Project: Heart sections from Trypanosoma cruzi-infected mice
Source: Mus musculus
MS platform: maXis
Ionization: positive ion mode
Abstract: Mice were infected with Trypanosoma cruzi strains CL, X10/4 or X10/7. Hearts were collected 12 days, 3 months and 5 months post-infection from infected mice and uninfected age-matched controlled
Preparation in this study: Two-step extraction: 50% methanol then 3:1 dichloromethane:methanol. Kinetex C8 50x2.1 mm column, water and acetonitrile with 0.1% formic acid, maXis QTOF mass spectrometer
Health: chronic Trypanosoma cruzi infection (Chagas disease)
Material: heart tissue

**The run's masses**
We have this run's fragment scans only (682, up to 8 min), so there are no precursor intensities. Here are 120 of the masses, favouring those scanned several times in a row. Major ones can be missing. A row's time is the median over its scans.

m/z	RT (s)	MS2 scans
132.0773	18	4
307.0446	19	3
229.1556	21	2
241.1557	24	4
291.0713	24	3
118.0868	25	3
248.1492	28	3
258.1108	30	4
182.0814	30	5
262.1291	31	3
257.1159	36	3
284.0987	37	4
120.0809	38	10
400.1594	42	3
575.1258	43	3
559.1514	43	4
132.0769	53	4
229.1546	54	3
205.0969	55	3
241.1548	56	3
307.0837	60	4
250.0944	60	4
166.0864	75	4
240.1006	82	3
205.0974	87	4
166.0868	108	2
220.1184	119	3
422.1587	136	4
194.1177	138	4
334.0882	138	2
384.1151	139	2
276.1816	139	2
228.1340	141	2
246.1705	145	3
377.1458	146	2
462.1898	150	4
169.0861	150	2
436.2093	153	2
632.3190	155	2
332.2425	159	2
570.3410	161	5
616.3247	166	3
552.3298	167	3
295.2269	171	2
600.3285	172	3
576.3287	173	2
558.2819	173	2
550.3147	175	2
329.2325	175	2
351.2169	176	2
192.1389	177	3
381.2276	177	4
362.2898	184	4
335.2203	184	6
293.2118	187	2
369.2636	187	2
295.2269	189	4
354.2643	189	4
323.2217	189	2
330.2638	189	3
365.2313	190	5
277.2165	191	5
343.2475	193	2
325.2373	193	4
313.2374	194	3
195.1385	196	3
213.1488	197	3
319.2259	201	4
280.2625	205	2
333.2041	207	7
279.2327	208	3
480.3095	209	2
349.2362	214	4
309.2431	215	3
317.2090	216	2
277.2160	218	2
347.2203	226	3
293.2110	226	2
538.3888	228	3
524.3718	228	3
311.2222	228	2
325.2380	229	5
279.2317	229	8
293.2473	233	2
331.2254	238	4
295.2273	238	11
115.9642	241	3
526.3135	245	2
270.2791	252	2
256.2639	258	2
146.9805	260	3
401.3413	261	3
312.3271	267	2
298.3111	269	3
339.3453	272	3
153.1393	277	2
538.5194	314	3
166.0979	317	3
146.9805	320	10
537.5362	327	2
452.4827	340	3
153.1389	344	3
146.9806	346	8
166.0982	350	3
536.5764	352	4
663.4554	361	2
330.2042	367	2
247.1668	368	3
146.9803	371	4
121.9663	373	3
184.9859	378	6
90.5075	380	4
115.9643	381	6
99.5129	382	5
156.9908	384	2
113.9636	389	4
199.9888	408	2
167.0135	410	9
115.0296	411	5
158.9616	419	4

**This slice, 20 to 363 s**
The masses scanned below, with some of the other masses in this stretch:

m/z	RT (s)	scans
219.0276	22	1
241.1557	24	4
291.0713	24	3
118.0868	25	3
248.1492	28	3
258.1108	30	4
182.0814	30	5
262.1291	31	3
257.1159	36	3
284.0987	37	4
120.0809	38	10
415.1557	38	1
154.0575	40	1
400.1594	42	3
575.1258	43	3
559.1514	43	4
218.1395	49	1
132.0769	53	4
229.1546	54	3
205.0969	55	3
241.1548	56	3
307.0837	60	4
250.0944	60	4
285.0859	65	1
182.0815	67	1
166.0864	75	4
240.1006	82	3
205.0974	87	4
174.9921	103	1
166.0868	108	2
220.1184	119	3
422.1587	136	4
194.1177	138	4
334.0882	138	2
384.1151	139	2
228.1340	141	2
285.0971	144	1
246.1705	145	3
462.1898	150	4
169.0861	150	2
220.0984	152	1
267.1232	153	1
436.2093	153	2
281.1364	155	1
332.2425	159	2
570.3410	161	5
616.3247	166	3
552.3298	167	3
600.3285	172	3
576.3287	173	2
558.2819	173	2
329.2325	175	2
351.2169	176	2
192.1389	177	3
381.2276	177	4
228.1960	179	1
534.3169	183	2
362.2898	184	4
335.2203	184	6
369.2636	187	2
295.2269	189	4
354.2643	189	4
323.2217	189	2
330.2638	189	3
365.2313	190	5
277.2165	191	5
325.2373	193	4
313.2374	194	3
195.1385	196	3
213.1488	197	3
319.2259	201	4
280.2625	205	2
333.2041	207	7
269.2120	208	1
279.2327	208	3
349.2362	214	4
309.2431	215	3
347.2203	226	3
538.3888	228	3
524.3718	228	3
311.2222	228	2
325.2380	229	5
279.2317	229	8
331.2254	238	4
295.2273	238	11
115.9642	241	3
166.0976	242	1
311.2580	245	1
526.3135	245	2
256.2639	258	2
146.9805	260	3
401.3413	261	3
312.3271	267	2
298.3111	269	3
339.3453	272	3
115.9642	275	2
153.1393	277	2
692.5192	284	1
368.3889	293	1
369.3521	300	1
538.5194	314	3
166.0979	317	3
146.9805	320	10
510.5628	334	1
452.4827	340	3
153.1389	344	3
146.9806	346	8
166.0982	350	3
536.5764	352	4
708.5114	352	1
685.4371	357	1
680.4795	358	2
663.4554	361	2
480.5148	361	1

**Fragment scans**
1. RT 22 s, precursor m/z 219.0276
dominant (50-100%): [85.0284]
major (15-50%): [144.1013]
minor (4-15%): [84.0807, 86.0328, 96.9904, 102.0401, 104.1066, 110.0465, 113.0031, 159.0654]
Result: By mass alone: 85.0284 C4H5O2+. No confident formula. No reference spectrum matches.

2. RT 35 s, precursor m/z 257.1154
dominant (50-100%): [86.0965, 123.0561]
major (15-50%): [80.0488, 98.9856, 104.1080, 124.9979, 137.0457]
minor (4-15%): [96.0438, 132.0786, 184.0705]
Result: By mass alone: 104.1080 C5H14NO+, 86.0965 C5H12N+, 80.0488 C5H6N+. Possible markers: 104.1080 (choline). No confident formula. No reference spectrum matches.

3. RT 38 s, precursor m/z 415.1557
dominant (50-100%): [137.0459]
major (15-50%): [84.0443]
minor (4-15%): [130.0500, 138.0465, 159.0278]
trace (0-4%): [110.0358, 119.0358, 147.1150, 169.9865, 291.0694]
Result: By mass alone: 130.0500 C5H8NO3+, 84.0443 C4H6NO+. Possible markers: 84.0443 (glutamate or glutamine fragment). No confident formula. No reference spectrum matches.

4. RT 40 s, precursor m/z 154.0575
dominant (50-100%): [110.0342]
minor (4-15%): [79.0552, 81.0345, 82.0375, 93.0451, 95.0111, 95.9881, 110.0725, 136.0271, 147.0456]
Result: By mass alone: 110.0342 C4H4N3O+, 93.0451 C5H5N2+, 79.0552 C6H7+. No confident formula. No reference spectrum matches.

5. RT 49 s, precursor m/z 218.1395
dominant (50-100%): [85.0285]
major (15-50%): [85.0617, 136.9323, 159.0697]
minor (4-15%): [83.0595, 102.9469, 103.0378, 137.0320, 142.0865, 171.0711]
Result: Composition C10H20NO4+; not identified further.

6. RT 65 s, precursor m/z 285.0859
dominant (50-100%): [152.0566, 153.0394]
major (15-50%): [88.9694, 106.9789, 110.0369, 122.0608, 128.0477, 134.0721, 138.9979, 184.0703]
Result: By mass alone: 122.0608 C7H8NO+. No confident formula. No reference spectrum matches.

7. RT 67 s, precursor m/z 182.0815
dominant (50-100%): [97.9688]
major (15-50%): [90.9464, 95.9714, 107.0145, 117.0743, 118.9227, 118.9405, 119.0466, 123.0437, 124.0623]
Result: Ion formula probably C9H12NO3+. Much of the strong signal is not assigned to this ion.

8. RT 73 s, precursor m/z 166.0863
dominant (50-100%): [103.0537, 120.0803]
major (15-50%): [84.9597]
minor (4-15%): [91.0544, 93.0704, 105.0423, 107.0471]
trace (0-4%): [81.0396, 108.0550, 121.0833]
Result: [M+H]+ of C9H11NO2, probably Phenylalanine, NC(Cc1ccccc1)C(=O)O. Likely class: Carboxylic acids and derivatives. This scan alone may not settle the call.
Chance of each structure for C9H11NO2 [M+H]+:
Phenylalanine, NC(Cc1ccccc1)C(=O)O, p=0.85
none of these, p=0.15
Peak formulas, by exact mass:
91.0544 = C7H7+ benzyl/tropylium
93.0704 = C7H9+ (piece *Cc1ccccc1)
103.0537 = C8H7+
120.0803 = C8H10N+ phenylalanine immonium

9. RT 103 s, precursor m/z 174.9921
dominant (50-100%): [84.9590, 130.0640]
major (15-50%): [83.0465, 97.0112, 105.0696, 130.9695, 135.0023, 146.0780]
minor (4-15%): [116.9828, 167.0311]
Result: Likely inorganic or metal-containing ion. This scan alone may not settle the call.

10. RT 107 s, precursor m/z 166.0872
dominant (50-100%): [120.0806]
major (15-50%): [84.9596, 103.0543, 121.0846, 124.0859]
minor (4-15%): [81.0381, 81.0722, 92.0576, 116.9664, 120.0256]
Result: C9H12NO2+; most likely C9H11NO2 as [M+H]+. No structure assigned.
Peak formulas, by exact mass:
103.0543 = C8H7+
120.0806 = C8H10N+

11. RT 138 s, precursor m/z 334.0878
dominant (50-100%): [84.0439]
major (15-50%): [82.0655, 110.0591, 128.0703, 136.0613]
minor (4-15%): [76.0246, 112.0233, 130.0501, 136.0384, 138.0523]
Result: By mass alone: 130.0501 C5H8NO3+, 84.0439 C4H6NO+, 82.0655 C5H8N+. Possible markers: 84.0439 (glutamate or glutamine fragment). No confident formula. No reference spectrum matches.

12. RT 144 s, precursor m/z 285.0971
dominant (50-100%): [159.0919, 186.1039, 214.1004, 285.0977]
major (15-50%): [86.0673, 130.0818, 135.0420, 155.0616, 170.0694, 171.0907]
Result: By mass alone: 159.0919 C10H11N2+. Possible markers: 159.0919 (tryptophan immonium). No confident formula. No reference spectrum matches.

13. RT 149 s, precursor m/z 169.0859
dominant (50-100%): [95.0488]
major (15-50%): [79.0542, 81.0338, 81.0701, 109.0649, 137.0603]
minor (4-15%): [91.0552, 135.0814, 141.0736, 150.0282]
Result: C9H13O3+; most likely C9H12O3 as [M+H]+. No structure assigned.
Peak formulas, by exact mass:
79.0542 = C6H7+
81.0338 = C5H5O+
81.0701 = C6H9+
91.0552 = C7H7+
95.0488 = C6H7O+
109.0649 = C7H9O+
137.0603 = C8H9O2+

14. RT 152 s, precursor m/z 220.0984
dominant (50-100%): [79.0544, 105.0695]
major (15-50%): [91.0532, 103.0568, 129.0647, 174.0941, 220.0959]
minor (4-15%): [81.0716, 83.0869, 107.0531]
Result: Composition C12H14NO3+; not identified further. This scan alone may not settle the call.

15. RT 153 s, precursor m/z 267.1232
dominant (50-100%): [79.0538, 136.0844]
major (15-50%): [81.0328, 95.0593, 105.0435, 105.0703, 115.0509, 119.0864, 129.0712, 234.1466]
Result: Ion formula probably C14H19O5+. Much of the strong signal is not assigned to this ion.

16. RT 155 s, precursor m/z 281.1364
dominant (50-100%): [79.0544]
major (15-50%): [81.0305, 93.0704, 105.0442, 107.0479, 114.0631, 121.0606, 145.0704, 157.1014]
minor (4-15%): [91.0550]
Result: By mass alone: 157.1014 C12H13+, 105.0442 C6H5N2+, 93.0704 C7H9+, 91.0550 C7H7+, 79.0544 C6H7+. No confident formula. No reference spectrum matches.

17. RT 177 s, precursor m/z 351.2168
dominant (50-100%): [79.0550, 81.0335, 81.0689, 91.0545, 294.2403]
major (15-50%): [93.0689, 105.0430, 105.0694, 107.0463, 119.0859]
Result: C20H31O5+; most likely C20H30O5 as [M+H]+. No structure assigned.

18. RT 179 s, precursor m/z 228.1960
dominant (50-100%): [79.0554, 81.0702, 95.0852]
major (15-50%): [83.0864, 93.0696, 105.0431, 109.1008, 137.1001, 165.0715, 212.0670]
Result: Composition C13H26NO2+; not identified further.

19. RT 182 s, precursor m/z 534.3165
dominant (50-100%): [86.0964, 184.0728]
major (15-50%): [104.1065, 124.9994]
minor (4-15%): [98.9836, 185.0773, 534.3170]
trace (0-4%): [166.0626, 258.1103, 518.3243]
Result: Probably PC 18:2, C26H48NO8P, as [M+H]+.
Peak formulas, by exact mass:
86.0964 = C5H12N+
98.9836 = H4O4P+
104.1065 = C5H14NO+
124.9994 = C2H6O4P+
184.0728 = C5H15NO4P+
534.3170 = precursor

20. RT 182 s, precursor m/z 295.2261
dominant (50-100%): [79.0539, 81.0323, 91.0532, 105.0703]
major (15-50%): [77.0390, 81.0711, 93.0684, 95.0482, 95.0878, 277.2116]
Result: Composition C18H31O3+; not identified further.

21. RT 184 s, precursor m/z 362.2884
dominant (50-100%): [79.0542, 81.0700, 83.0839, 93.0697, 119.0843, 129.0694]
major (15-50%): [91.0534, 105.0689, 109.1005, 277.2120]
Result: Probably FA 18:1;O3 methyl ester, C19H36O5, as [M+NH4]+.
Peak formulas, by exact mass:
79.0542 = C6H7+
81.0700 = C6H9+
91.0534 = C7H7+
93.0697 = C7H9+
109.1005 = C8H13+
129.0694 = C10H9+

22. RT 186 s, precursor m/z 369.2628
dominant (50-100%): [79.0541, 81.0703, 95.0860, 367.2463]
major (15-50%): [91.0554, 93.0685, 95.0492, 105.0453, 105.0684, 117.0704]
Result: Composition C21H37O5+; not identified further. This scan alone may not settle the call.
Peak formulas, by exact mass:
79.0541 = C6H7+
81.0703 = C6H9+
95.0492 = C6H7O+
95.0860 = C7H11+
117.0704 = C9H9+

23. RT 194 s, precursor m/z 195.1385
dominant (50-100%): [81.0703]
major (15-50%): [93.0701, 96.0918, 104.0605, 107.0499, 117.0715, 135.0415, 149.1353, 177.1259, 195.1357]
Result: Composition C12H19O2+; not identified further. Much of the strong signal is not assigned to this ion.

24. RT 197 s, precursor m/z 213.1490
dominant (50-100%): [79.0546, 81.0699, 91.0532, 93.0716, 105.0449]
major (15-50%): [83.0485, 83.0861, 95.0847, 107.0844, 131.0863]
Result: Composition C12H21O3+; not identified further.

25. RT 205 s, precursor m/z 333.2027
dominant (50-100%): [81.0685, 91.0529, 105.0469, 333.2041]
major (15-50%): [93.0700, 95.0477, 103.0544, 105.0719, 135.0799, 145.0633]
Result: Composition C18H30NaO4+; not identified further. This scan alone may not settle the call.

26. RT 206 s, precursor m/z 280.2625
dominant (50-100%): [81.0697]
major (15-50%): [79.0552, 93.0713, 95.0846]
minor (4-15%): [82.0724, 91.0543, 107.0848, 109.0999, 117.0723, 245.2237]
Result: Composition C18H34NO+; not identified further. This scan alone may not settle the call.
Peak formulas, by exact mass:
79.0552 = C6H7+
81.0697 = C6H9+
91.0543 = C7H7+
95.0846 = C7H11+
107.0848 = C8H11+

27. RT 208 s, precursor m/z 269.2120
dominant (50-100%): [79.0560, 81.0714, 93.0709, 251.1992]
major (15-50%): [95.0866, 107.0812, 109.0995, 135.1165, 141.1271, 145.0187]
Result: By mass alone: 135.1165 C10H15+, 93.0709 C7H9+. No confident formula. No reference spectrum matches.

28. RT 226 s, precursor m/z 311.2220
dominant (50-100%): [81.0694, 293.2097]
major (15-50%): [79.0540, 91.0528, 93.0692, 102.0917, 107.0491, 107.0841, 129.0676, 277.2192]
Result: C18H31O4+; most likely C18H30O4 as [M+H]+. No structure assigned.

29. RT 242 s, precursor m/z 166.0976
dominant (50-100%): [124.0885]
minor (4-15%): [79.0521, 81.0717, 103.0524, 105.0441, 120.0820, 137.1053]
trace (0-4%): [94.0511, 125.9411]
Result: C8H12N3O+; most likely C8H11N3O as [M+H]+. No structure assigned.

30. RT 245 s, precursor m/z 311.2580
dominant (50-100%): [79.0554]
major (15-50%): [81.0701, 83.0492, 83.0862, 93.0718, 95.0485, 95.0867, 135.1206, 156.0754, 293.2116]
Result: Composition C19H35O3+; not identified further.

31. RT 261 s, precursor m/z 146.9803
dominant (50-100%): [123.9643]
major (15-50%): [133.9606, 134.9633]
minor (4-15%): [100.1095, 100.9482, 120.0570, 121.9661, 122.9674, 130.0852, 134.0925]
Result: Likely inorganic or metal-containing ion.

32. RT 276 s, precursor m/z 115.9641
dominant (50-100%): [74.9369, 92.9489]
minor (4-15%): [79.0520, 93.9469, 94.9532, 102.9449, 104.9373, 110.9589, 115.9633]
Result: Likely inorganic or metal-containing ion.

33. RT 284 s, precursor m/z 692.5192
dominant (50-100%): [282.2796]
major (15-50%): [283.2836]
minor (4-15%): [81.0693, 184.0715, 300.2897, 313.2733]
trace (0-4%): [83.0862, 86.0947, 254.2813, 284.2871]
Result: Tentatively LNAPE 16:0/N-16:0, CCCCCCCCCCCCCCCC(=O)NCCOP(=O)(O)OCC(O)COC(=O)CCCCCCCCCCCCCCC or a related isomer (C37H74NO8P, [M+H]+). Likely class: Glycerophospholipids.
Peak formulas, by exact mass:
81.0693 = C6H9+
282.2796 = C18H36NO+
300.2897 = C18H38NO2+
313.2733 = C19H37O3+

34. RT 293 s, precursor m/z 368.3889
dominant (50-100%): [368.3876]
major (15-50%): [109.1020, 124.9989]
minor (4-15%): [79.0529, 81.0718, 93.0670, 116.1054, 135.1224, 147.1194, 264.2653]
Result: Ion formula probably C24H50NO+.

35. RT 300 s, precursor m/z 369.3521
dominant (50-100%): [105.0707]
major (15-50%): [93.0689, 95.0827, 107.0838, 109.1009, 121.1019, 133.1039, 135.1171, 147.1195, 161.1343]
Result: By mass alone: 135.1171 C10H15+, 121.1019 C9H13+, 109.1009 C8H13+, 105.0707 C8H9+. No confident formula. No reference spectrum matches.

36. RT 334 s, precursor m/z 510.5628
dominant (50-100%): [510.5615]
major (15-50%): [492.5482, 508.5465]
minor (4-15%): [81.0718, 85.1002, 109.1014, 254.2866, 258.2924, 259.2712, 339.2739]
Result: Ion formula probably C34H72NO+. This scan alone may not settle the call.

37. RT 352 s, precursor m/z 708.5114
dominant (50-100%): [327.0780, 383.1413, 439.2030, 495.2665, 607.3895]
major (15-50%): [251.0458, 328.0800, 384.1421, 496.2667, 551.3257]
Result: No confident formula. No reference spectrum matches.

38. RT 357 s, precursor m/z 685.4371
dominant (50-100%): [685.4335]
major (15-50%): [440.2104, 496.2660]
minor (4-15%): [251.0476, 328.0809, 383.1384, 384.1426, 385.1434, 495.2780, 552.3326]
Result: Composition C42H63NaO4P+; not identified further. This ion alone may not settle the call.

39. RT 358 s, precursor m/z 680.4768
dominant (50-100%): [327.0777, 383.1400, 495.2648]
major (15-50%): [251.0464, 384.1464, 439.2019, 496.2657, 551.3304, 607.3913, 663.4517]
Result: Tentatively Tris(2,4-di-tert-butylphenyl)phosphate, CC(C)(C)c1ccc(OP(=O)(Oc2ccc(C(C)(C)C)cc2C(C)(C)C)Oc2ccc(C(C)(C)C)cc2C(C)(C)C)c(C(C)(C)C)c1 (C42H63O4P, [M+NH4]+).
Chance of each structure for C42H63O4P [M+NH4]+:
Tris(2,4-di-tert-butylphenyl)phosphate, CC(C)(C)c1ccc(OP(=O)(Oc2ccc(C(C)(C)C)cc2C(C)(C)C)Oc2ccc(C(C)(C)C)cc2C(C)(C)C)c(C(C)(C)C)c1, p=0.63
none of these, p=0.37
Peak formulas, by exact mass:
251.0464 = C12H12O4P+
327.0777 = C18H16O4P+
383.1400 = C22H24O4P+
439.2019 = C26H32O4P+
495.2648 = C30H40O4P+
551.3304 = C34H48O4P+
607.3913 = C38H56O4P+
663.4517 = C42H64O4P+

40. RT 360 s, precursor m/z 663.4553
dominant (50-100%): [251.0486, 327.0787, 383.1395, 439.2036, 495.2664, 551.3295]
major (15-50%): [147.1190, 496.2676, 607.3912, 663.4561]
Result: Appears at about the same time as scan 39, and the two masses fit one molecule, C42H63O4P, as [M+NH4]+ there and [M+H]+ here. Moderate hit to Tris(2,4-di-tert-butylphenyl)phosphate, CC(C)(C)c1ccc(OP(=O)(Oc2ccc(C(C)(C)C)cc2C(C)(C)C)Oc2ccc(C(C)(C)C)cc2C(C)(C)C)c(C(C)(C)C)c1; C42H63O4P as [M+H]+. The formula is firmer than the structure.
Peak formulas, by exact mass:
327.0787 = C18H16O4P+
383.1395 = C22H24O4P+
439.2036 = C26H32O4P+
495.2664 = C30H40O4P+
551.3295 = C34H48O4P+
607.3912 = C38H56O4P+
663.4561 = precursor

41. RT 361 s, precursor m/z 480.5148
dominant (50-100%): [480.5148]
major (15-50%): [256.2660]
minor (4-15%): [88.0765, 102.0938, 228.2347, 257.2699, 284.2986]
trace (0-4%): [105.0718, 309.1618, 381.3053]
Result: C32H66NO+; most likely C32H65NO as [M+H]+. No structure assigned.

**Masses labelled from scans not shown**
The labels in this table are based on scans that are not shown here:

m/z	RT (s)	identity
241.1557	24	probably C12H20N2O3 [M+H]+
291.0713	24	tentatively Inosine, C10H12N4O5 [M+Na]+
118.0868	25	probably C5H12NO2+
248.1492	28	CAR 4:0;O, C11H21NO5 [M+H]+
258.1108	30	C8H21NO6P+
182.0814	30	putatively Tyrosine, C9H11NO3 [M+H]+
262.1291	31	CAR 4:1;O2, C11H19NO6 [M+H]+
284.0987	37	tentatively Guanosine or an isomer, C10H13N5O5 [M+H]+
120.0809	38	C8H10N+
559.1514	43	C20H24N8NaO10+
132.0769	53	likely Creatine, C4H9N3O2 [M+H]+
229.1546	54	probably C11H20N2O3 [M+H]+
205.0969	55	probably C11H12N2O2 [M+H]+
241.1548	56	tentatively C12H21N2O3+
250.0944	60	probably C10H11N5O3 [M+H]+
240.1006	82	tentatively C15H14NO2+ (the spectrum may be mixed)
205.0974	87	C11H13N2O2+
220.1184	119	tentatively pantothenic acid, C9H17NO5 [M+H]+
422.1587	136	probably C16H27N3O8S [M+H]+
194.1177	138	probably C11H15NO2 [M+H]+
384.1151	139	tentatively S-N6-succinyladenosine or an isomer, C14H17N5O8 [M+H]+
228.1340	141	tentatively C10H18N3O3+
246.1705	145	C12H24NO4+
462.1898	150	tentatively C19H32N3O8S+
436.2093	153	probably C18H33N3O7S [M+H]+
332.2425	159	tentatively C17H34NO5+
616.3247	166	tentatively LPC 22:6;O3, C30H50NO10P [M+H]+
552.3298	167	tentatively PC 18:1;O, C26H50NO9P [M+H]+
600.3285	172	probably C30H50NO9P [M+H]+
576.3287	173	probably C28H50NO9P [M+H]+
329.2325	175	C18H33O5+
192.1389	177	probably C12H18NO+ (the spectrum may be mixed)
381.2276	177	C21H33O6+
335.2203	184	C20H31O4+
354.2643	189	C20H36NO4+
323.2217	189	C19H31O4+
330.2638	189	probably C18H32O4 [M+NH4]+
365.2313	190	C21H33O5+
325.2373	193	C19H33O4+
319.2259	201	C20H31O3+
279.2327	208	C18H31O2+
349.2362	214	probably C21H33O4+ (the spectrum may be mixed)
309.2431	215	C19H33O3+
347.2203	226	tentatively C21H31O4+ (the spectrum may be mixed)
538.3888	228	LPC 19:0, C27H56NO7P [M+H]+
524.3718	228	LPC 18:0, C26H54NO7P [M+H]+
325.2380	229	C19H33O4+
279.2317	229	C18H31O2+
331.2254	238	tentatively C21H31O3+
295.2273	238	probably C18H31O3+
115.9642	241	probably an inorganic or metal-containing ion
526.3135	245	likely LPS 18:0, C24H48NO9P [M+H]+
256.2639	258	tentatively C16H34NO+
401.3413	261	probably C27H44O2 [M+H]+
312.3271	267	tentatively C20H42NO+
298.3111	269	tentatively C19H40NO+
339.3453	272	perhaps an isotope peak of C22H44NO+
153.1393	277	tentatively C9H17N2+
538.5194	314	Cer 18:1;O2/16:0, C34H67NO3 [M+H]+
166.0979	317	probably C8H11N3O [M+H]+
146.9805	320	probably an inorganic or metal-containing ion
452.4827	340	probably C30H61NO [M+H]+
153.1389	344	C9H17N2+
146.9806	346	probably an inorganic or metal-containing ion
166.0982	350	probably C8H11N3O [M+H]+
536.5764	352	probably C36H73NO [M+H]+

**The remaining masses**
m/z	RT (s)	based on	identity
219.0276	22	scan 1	unassigned
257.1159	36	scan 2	unassigned
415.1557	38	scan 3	unassigned
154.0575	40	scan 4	unassigned
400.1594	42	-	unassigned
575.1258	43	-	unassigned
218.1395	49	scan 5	probably C10H20NO4+
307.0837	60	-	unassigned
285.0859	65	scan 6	unassigned
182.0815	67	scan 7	tentatively C9H12NO3+ (the spectrum may be mixed)
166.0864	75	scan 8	likely Phenylalanine, C9H11NO2 [M+H]+
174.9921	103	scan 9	probably an inorganic or metal-containing ion
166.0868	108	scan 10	probably C9H11NO2 [M+H]+
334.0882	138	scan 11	unassigned
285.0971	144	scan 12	unassigned
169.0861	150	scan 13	probably C9H12O3 [M+H]+
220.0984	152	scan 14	probably C12H14NO3+
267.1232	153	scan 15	tentatively C14H19O5+ (the spectrum may be mixed)
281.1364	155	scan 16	unassigned
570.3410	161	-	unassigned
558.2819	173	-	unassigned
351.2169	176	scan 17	probably C20H30O5 [M+H]+
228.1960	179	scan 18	probably C13H26NO2+
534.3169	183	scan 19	likely PC 18:2, C26H48NO8P [M+H]+
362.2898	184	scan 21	likely FA 18:1;O3 methyl ester, C19H36O5 [M+NH4]+
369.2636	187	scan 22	probably C21H37O5+
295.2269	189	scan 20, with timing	probably [M+H-H2O]+ of the molecule that gives 330.2638 (C18H32O4)
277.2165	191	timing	probably [M+H-2H2O]+ of the molecule that gives 330.2638 (C18H32O4)
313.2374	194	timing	probably [M+H]+ of the molecule that gives 330.2638 (C18H32O4)
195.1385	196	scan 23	probably C12H19O2+ (the spectrum may be mixed)
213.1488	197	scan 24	probably C12H21O3+
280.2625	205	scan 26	probably C18H34NO+
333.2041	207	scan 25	probably C18H30NaO4+
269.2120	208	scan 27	unassigned
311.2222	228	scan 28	probably C18H30O4 [M+H]+
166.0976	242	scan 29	probably C8H11N3O [M+H]+
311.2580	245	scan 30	probably C19H35O3+
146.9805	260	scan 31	probably an inorganic or metal-containing ion
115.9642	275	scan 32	probably an inorganic or metal-containing ion
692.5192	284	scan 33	tentatively LNAPE 16:0/N-16:0 or an isomer, C37H74NO8P [M+H]+
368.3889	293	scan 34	tentatively C24H50NO+
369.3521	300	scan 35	unassigned
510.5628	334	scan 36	tentatively C34H72NO+
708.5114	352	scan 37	unassigned
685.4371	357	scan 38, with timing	probably [M+Na]+ of the molecule that gives 663.4554 (tentatively Tris(2,4-di-tert-butylphenyl)phosphate or an isomer), usually a lab contaminant
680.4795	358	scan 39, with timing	probably [M+NH4]+ of the molecule that gives 663.4554 (tentatively Tris(2,4-di-tert-butylphenyl)phosphate or an isomer), usually a lab contaminant
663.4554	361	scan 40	tentatively Tris(2,4-di-tert-butylphenyl)phosphate or an isomer, C42H63O4P [M+H]+, usually a lab contaminant
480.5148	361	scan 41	probably C32H65NO [M+H]+

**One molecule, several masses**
- At 189 s, 4 masses probably come from one molecule, C18H32O4: 330.2638 [M+NH4]+, 313.2374 [M+H]+, 295.2269 [M+H-H2O]+ and 277.2165 [M+H-2H2O]+.
- At 361 s, 3 masses probably come from one molecule, tentatively Tris(2,4-di-tert-butylphenyl)phosphate or an isomer (C42H63O4P), usually a lab contaminant: 663.4554 [M+H]+, 685.4371 [M+Na]+ and 680.4795 [M+NH4]+.